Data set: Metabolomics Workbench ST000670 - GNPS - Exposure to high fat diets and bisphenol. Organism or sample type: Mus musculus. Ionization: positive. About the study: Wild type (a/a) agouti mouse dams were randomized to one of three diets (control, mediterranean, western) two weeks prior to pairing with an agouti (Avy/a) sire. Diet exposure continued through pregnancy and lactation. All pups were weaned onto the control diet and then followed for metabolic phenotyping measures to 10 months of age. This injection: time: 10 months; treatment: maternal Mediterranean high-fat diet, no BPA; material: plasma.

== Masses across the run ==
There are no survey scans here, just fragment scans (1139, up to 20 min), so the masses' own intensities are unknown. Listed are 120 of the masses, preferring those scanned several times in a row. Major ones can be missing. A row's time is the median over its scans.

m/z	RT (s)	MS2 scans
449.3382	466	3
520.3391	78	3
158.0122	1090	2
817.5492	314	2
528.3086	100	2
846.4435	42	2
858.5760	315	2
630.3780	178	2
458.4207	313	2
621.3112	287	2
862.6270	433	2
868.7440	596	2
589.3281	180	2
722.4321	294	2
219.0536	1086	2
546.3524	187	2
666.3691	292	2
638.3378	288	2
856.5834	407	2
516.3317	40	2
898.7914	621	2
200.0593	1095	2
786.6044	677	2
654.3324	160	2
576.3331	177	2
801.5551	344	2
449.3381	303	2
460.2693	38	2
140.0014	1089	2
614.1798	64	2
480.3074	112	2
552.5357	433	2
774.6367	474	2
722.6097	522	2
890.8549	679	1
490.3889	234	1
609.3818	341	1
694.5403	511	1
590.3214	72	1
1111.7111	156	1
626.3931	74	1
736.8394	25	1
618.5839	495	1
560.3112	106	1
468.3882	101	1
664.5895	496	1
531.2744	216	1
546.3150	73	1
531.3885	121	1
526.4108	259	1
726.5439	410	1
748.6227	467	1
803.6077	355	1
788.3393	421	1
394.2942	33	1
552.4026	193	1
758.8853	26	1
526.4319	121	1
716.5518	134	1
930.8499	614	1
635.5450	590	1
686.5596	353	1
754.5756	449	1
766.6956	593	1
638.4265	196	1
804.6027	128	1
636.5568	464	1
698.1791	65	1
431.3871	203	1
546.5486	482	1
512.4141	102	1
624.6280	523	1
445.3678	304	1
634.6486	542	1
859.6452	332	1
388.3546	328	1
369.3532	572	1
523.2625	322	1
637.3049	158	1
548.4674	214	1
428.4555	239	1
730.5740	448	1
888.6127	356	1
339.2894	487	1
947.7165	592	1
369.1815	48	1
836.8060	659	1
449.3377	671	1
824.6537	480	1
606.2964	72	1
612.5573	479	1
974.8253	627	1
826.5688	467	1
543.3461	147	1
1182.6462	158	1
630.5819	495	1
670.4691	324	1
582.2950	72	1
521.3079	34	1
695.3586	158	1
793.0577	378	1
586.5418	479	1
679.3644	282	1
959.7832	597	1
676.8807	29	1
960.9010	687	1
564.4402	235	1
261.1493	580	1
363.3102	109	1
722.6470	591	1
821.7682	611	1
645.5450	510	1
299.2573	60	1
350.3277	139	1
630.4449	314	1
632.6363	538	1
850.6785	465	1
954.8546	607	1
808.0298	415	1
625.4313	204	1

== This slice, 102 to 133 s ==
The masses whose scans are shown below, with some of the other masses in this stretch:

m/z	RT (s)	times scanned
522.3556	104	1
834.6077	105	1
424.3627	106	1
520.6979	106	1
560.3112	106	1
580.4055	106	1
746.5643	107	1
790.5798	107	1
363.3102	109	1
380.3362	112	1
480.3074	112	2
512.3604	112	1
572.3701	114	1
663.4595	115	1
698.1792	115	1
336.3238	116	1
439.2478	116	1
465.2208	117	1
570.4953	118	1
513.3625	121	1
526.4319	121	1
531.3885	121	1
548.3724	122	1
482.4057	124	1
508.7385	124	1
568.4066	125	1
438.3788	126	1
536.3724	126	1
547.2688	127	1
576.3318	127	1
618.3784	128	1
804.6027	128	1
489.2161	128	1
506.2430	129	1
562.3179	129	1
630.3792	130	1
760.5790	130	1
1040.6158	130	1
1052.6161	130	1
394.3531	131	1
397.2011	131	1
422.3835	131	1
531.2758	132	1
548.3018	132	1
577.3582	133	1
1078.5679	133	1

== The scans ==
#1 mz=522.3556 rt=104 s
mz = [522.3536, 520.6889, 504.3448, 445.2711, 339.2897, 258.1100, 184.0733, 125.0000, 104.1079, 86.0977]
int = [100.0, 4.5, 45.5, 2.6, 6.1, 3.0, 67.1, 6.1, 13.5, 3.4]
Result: LPC 18:1, C26H52NO7P, [M+H]+; lysophosphatidylcholine by its class-specific fragments.
Peak formulas, by exact mass:
  86.0977 C5H12N+
  104.1079 C5H14NO+
  125.0000 C2H6O4P+
  184.0733 C5H15NO4P+
  258.1100 C8H21NO6P+
  339.2897 C21H39O3+ (loss of C5H14NO4P)
  504.3448 C26H51NO6P+ (loss of H2O)
  522.3536 C26H53NO7P+ precursor

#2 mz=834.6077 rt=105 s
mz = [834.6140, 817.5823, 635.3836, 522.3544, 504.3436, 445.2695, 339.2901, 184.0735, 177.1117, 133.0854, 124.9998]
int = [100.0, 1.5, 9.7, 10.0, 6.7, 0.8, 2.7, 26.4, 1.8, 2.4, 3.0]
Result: Lipid: PC 40:6 (C48H84NO8P, [M+H]+).
Peak formulas, by exact mass:
  124.9998 C2H6O4P+
  184.0735 C5H15NO4P+
  339.2901 C21H39O3+
  504.3436 C26H51NO6P+
  522.3544 C26H53NO7P+
  817.5823 C48H82O8P+ (loss of NH3)

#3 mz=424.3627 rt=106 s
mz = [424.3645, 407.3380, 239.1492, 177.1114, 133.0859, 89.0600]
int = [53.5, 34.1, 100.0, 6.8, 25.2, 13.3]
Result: [M+NH4]+ of C22H46O6; probably Laureth-5, CCCCCCCCCCCCOCCOCCOCCOCCOCCO or a near isomer. Likely class: Organooxygen compounds.
Peak formulas, by exact mass:
  239.1492 C10H23O6+ (loss of C12H27N)
  407.3380 C22H47O6+ (loss of NH3)
  424.3645 C22H50NO6+ precursor

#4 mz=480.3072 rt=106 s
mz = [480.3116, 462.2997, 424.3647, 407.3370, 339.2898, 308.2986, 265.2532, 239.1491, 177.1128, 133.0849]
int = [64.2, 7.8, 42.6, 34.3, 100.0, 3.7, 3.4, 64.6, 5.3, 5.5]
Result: Lipid: LPE 18:1 (C23H46NO7P, [M+H]+).
Peak formulas, by exact mass:
  133.0849 C6H13O3+
  177.1128 C8H17O4+
  339.2898 C21H39O3+ (loss of C2H8NO4P)
  462.2997 C23H45NO6P+ (loss of H2O)
  480.3116 C23H47NO7P+ precursor

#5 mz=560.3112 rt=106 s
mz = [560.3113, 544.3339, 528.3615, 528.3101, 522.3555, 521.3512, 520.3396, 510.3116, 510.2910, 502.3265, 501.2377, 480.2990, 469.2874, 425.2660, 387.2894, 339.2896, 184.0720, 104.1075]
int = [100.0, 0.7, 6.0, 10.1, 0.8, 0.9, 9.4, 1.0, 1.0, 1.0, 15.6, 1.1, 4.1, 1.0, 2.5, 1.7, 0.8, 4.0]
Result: Elutes with scan 1, and together they fit one molecule, C26H52NO7P, as [M+H]+ there and [M+K]+ here. Likely the lipid LPC 18:1 (C26H52NO7P, [M+K]+). A better scan would help confirm this.
Peak formulas, by exact mass:
  104.1075 C5H14NO+
  339.2896 C21H39O3+
  387.2894 C25H39O3+
  469.2874 C24H47KO4P+ (loss of C2H5NO3)
  480.2990 C25H48KNO3P+ (loss of CH4O4)
  501.2377 C23H43KO7P+ (loss of C3H9N)
  502.3265 C26H49NO6P+
  520.3396 C26H51NO7P+ (loss of HK)
  560.3113 C26H52KNO7P+ precursor

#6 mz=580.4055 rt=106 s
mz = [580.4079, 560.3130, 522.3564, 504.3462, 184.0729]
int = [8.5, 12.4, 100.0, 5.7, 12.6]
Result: Ion formula probably C27H59NNaO10+. Another ion of the same compound would help confirm this.

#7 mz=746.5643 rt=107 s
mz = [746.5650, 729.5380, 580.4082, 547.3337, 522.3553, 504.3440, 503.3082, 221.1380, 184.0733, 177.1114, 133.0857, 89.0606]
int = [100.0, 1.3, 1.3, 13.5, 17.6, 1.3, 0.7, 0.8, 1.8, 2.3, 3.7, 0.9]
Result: Ion formula probably C37H80NO13+. The call may need more than this one scan.
Candidates for C37H76O13 [M+NH4]+, with the chance of each:
  CCCCCCCCCCCCCOCCOCCOCCOCCOCCOCCOCCOCCOCCOCCOCCOCCO: 0.20
  none of these: 0.80
Peak formulas, by exact mass:
  89.0606 C4H9O2+
  133.0857 C6H13O3+
  177.1114 C8H17O4+
  221.1380 C10H21O5+
  547.3337 C24H51O13+ (loss of C13H29N)
  729.5380 C37H77O13+ (loss of NH3)
  746.5650 C37H80NO13+ precursor

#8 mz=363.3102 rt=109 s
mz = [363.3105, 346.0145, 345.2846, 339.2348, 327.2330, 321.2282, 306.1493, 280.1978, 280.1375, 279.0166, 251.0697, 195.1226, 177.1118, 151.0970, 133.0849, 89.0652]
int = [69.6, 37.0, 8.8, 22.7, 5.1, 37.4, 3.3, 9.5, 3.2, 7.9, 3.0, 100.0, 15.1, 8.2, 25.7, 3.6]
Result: Ion C20H43O5+, likely [M+H]+ of C20H42O5; structure open. Likely class: Organooxygen compounds. A better scan would help confirm this.
Peak formulas, by exact mass:
  151.0970 C6H15O4+
  195.1226 C8H19O5+ (loss of C12H24)
  363.3105 C20H43O5+ precursor

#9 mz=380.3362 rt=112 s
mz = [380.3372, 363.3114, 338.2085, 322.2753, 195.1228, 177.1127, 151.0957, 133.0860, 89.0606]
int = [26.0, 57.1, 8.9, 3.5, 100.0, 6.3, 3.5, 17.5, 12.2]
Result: Appears at about the same time as scan 8, and the two masses fit one molecule, C20H42O5, as [M+H]+ there and [M+NH4]+ here. [M+NH4]+ of C20H42O5; probably 3,6,9,12-Tetraoxatetracosan-1-ol, CCCCCCCCCCCCOCCOCCOCCOCCO or a near isomer. Likely class: Organooxygen compounds.
Peak formulas, by exact mass:
  195.1228 C8H19O5+ (loss of C12H27N)
  363.3114 C20H43O5+ (loss of NH3)
  380.3372 C20H46NO5+ precursor

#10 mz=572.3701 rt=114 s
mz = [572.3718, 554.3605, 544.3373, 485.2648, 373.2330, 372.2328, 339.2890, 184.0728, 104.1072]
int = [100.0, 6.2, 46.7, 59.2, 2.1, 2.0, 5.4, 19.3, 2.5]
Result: Ion C30H55NO7P+, likely [M+H]+ of C30H54NO7P; structure open. Likely class: Glycerophospholipids.
Peak formulas, by exact mass:
  104.1072 C5H14NO+
  184.0728 C5H15NO4P+
  339.2890 C21H39O3+
  485.2648 C25H42O7P+ (loss of C5H13N)
  544.3373 C28H51NO7P+ (loss of C2H4)
  554.3605 C30H53NO6P+ (loss of H2O)
  572.3718 C30H55NO7P+ precursor

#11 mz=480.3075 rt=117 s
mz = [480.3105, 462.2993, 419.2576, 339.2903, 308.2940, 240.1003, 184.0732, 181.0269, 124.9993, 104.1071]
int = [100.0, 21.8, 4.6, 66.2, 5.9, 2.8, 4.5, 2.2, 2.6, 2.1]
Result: Ion formula C23H47NO7P+; adduct and structure open. Likely class: Glycerophospholipids.
Peak formulas, by exact mass:
  184.0732 C5H15NO4P+
  308.2940 C20H38NO+ (loss of C3H9O6P)
  339.2903 C21H39O3+ (loss of C2H8NO4P)
  419.2576 C21H40O6P+ (loss of C2H7NO)
  462.2993 C23H45NO6P+ (loss of H2O)
  480.3105 C23H47NO7P+ precursor

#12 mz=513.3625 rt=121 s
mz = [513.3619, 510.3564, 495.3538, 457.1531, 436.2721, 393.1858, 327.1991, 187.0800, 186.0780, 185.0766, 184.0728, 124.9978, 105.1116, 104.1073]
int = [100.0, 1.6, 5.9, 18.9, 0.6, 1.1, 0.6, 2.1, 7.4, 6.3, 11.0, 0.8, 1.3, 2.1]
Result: Mass differences fit H2O to 495.3538. Low-mass fragments fit 104.1073 C5H14NO+. No confident formula. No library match.

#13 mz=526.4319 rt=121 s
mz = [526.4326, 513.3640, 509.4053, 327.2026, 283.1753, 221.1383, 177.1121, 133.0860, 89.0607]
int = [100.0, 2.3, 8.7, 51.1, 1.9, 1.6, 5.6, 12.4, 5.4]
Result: Ion C27H60NO8+, likely [M+NH4]+ of C27H56O8; structure open. Likely class: Organooxygen compounds.
Peak formulas, by exact mass:
  327.2026 C14H31O8+ (loss of C13H29N)
  509.4053 C27H57O8+ (loss of NH3)
  526.4326 C27H60NO8+ precursor

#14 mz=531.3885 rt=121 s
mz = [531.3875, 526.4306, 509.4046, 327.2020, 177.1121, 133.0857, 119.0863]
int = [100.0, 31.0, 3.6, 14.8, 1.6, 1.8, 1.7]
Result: Appears at about the same time as scan 13, and the two masses fit one molecule, C27H56O8, as [M+NH4]+ there and [M+Na]+ here. That would make the ion C27H56NaO8+.

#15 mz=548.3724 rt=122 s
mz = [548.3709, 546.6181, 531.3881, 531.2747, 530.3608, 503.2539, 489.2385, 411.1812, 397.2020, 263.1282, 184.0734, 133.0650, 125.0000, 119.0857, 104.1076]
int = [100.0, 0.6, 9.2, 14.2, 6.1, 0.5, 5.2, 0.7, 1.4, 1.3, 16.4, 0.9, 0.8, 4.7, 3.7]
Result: Fragments are those of a lysophosphatidylcholine. Mass fits LPC 20:2, C28H54NO7P, as [M+H]+.
Peak formulas, by exact mass:
  104.1076 C5H14NO+
  119.0857 C9H11+
  125.0000 C2H6O4P+
  133.0650 C9H9O+
  184.0734 C5H15NO4P+
  263.1282 C15H19O4+
  530.3608 C28H53NO6P+ (loss of H2O)
  548.3709 C28H55NO7P+ precursor

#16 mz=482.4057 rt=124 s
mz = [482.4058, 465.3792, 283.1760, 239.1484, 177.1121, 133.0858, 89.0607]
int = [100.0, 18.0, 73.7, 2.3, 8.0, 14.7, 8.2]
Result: Ion C25H56NO7+, likely [M+NH4]+ of C25H52O7; structure open. Likely class: Organooxygen compounds.
Candidates for C25H52O7 [M+NH4]+, with the chance of each:
  CCCCCCCCCCCCCOCCOCCOCCOCCOCCOCCO: 0.22
  CCCCCCCCCCCC(C)OCCOCCOCCOCCOCCOCCO (in silico): 0.10
  none of these: 0.68
Peak formulas, by exact mass:
  283.1760 C12H27O7+ (loss of C13H29N)
  465.3792 C25H53O7+ (loss of NH3)
  482.4058 C25H56NO7+ precursor

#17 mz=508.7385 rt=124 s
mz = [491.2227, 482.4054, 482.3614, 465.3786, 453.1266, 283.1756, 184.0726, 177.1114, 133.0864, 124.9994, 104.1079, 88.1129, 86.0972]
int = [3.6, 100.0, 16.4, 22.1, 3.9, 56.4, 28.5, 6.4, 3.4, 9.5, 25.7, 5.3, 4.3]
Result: Low-mass fragments fit 104.1079 C5H14NO+, 88.1129 C5H14N+. No confident formula. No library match.

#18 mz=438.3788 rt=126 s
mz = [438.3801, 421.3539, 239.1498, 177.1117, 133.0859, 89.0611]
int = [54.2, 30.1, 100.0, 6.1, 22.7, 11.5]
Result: Ion C23H52NO6+, likely [M+NH4]+ of C23H48O6; structure open. Likely class: Organooxygen compounds.
Candidates for C23H48O6 [M+NH4]+, with the chance of each:
  2-[2-[2-[2-(2-tridecoxyethoxy)ethoxy]ethoxy]ethoxy]ethanol, CCCCCCCCCCCCCOCCOCCOCCOCCOCCO: 0.20
  CCCCCCCCCCCC(C)OCCOCCOCCOCCOCCO (in silico): 0.08
  CC(C)CC(C)CCCC(C)CCOCCOCCOCCOCCOCCO: 0.03
  none of these: 0.69
Peak formulas, by exact mass:
  239.1498 C10H23O6+ (loss of C13H29N)
  421.3539 C23H49O6+ (loss of NH3)
  438.3801 C23H52NO6+ precursor

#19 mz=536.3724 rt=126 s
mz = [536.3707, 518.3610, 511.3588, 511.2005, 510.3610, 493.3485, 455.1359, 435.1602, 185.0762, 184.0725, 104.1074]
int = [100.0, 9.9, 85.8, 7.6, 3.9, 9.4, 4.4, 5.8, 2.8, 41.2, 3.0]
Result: [M+H]+ of LPC 19:1, C27H54NO7P (rule-based lipid annotation).
Peak formulas, by exact mass:
  184.0725 C5H15NO4P+
  510.3610 C25H53NO7P+ (loss of C2H2)
  518.3610 C27H53NO6P+ (loss of H2O)
  536.3707 C27H55NO7P+ precursor

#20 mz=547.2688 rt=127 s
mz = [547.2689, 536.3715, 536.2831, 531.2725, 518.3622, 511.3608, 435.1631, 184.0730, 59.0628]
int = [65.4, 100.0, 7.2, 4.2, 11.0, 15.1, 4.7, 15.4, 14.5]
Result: Ion formula probably C25H45N2O7P2+. Another ion of the same compound would help confirm this. Much of the strong signal is not assigned to this ion.

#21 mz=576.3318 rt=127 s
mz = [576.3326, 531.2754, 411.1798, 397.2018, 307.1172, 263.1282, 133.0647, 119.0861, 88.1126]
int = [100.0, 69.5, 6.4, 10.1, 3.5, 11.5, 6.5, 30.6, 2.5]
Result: Mass differences fit C2H7N to 531.2754. Low-mass fragments fit 119.0861 C9H11+. Candidate ion formulas, none certain: C28H51NO9P+, score 0.15. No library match.

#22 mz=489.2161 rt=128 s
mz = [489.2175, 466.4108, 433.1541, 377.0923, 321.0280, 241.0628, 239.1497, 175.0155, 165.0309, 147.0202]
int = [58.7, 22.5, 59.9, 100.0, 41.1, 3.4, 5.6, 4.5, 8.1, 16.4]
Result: Ion formula probably C23H39O7P2+. Another ion of the same compound would help confirm this.
Peak formulas, by exact mass:
  147.0202 C5H8O3P+
  165.0309 C5H10O4P+
  175.0155 C6H8O4P+
  321.0280 C11H15O7P2+ (loss of C12H24)
  377.0923 C15H23O7P2+ (loss of C8H16)
  433.1541 C19H31O7P2+ (loss of C4H8)
  489.2175 C23H39O7P2+ precursor

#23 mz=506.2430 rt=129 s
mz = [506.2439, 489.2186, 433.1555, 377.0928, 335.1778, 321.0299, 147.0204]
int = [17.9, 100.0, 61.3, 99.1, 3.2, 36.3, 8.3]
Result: Ion C23H42NO7P2+, likely [M+NH4]+ of C23H38O7P2; structure open.
Candidates for C23H38O7P2 [M+NH4]+, with the chance of each:
  CC(C)(C)c1cc(C(C)(C)C)c(OP2OCC3(CO2)COP(=O)(O)OC3)c(C(C)(C)C)c1 (in silico): 0.18
  none of these: 0.82
Peak formulas, by exact mass:
  147.0204 C5H8O3P+
  321.0299 C11H15O7P2+ (loss of C12H27N)
  377.0928 C15H23O7P2+ (loss of C8H19N)
  433.1555 C19H31O7P2+ (loss of C4H11N)
  489.2186 C23H39O7P2+ (loss of NH3)
  506.2439 C23H42NO7P2+ precursor

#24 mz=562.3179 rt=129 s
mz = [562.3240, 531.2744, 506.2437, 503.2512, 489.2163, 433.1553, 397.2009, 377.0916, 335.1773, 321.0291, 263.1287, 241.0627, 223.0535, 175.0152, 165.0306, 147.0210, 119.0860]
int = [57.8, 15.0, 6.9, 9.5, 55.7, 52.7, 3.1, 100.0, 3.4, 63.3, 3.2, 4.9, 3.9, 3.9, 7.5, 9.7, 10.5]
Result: Mass differences fit CH5N to 531.2744. Low-mass fragments fit 119.0860 C9H11+. No confident formula. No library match.

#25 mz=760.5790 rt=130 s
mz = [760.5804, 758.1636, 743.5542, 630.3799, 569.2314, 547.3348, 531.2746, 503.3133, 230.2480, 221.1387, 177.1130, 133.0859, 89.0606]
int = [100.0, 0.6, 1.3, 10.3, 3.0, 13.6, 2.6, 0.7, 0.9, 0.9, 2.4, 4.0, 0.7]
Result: Ion formula probably C38H82NO13+. The call may need more than this one scan.
Candidates for C38H78O13 [M+NH4]+, with the chance of each:
  CCCCCCCCCCCCCCOCCOCCOCCOCCOCCOCCOCCOCCOCCOCCOCCOCCO: 0.19
  none of these: 0.81
Peak formulas, by exact mass:
  89.0606 C4H9O2+
  133.0859 C6H13O3+
  177.1130 C8H17O4+
  221.1387 C10H21O5+
  230.2480 C14H32NO+
  547.3348 C24H51O13+
  743.5542 C38H79O13+ (loss of NH3)
  760.5804 C38H82NO13+ precursor

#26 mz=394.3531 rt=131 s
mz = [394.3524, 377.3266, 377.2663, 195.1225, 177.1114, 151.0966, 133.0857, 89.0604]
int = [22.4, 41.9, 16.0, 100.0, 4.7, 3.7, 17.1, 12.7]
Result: Ion C21H48NO5+, likely [M+NH4]+ of C21H44O5; structure open. Likely class: Organooxygen compounds.
Candidates for C21H44O5 [M+NH4]+, with the chance of each:
  2-[2-[2-(2-tridecoxyethoxy)ethoxy]ethoxy]ethanol, CCCCCCCCCCCCCOCCOCCOCCOCCO: 0.26
  2-[2-[2-[2-(11-methyldodecoxy)ethoxy]ethoxy]ethoxy]ethanol, CC(C)CCCCCCCCCCOCCOCCOCCOCCO: 0.03
  none of these: 0.71
Peak formulas, by exact mass:
  195.1225 C8H19O5+ (loss of C13H29N)
  377.3266 C21H45O5+ (loss of NH3)
  394.3524 C21H48NO5+ precursor

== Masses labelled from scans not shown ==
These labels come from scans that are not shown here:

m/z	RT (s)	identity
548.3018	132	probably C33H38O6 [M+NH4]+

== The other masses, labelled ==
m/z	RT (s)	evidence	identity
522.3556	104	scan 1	LPC 18:1, C26H52NO7P [M+H]+
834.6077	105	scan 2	PC 40:6, C48H84NO8P [M+H]+
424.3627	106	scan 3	likely Laureth-5 or an isomer, C22H46O6 [M+NH4]+, usually a lab contaminant
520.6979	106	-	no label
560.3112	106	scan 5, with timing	probably [M+K]+ of the molecule that gives 522.3556 (LPC 18:1)
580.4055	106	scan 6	tentatively C27H59NNaO10+
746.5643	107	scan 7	tentatively C37H80NO13+
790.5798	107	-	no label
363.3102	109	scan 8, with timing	probably [M+H]+ of the molecule that gives 380.3362 (likely 3,6,9,12-Tetraoxatetracosan-1-ol or an isomer), usually a lab contaminant
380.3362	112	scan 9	likely 3,6,9,12-Tetraoxatetracosan-1-ol or an isomer, C20H42O5 [M+NH4]+, usually a lab contaminant
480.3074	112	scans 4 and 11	LPE 18:1, C23H46NO7P [M+H]+
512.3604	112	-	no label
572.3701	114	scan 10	probably C30H54NO7P [M+H]+
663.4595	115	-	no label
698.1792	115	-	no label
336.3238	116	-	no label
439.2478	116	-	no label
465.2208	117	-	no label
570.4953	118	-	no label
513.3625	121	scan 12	no label
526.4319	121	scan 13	probably C27H56O8 [M+NH4]+, in a PEG-type series, so probably a contaminant
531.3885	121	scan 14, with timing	probably [M+Na]+ of the molecule that gives 526.4319 (C27H56O8), in a PEG-type series, so probably a contaminant
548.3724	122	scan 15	LPC 20:2, C28H54NO7P [M+H]+
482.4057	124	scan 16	probably C25H52O7 [M+NH4]+, in a PEG-type series, so probably a contaminant
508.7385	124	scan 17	no label
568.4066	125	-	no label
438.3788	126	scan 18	probably C23H48O6 [M+NH4]+, in a PEG-type series, so probably a contaminant
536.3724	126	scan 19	LPC 19:1, C27H54NO7P [M+H]+
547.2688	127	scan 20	tentatively C25H45N2O7P2+ (the spectrum may be mixed)
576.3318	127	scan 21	no label
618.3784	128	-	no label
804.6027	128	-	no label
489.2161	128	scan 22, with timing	probably [M+H]+ of the molecule that gives 506.2430 (C23H38O7P2)
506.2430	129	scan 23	probably C23H38O7P2 [M+NH4]+
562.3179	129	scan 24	no label
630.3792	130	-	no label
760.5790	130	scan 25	tentatively C38H82NO13+
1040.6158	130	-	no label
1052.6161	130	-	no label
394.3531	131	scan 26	probably C21H44O5 [M+NH4]+, in a PEG-type series, so probably a contaminant
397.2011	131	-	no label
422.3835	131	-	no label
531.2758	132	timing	probably [M+H]+ of the molecule that gives 548.3018 (C33H38O6)
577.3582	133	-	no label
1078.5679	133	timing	probably [2M+NH4]+ of the molecule that gives 548.3018 (C33H38O6)

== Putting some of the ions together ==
- At 104 s, 2 masses probably come from one molecule, LPC 18:1 (C26H52NO7P): 522.3556 [M+H]+ and 560.3112 [M+K]+.
- At 112 s, 2 masses probably come from one molecule, likely 3,6,9,12-Tetraoxatetracosan-1-ol or an isomer (C20H42O5), usually a lab contaminant: 380.3362 [M+NH4]+ and 363.3102 [M+H]+.
- At 121 s, 2 masses probably come from one molecule, C27H56O8, in a PEG-type series, so probably a contaminant: 526.4319 [M+NH4]+ and 531.3885 [M+Na]+.
- At 129 s, 2 masses probably come from one molecule, C23H38O7P2: 506.2430 [M+NH4]+ and 489.2161 [M+H]+.
- At 132 s, 3 masses probably come from one molecule, C33H38O6: 548.3018 [M+NH4]+, 531.2758 [M+H]+ and 1078.5679 [2M+NH4]+.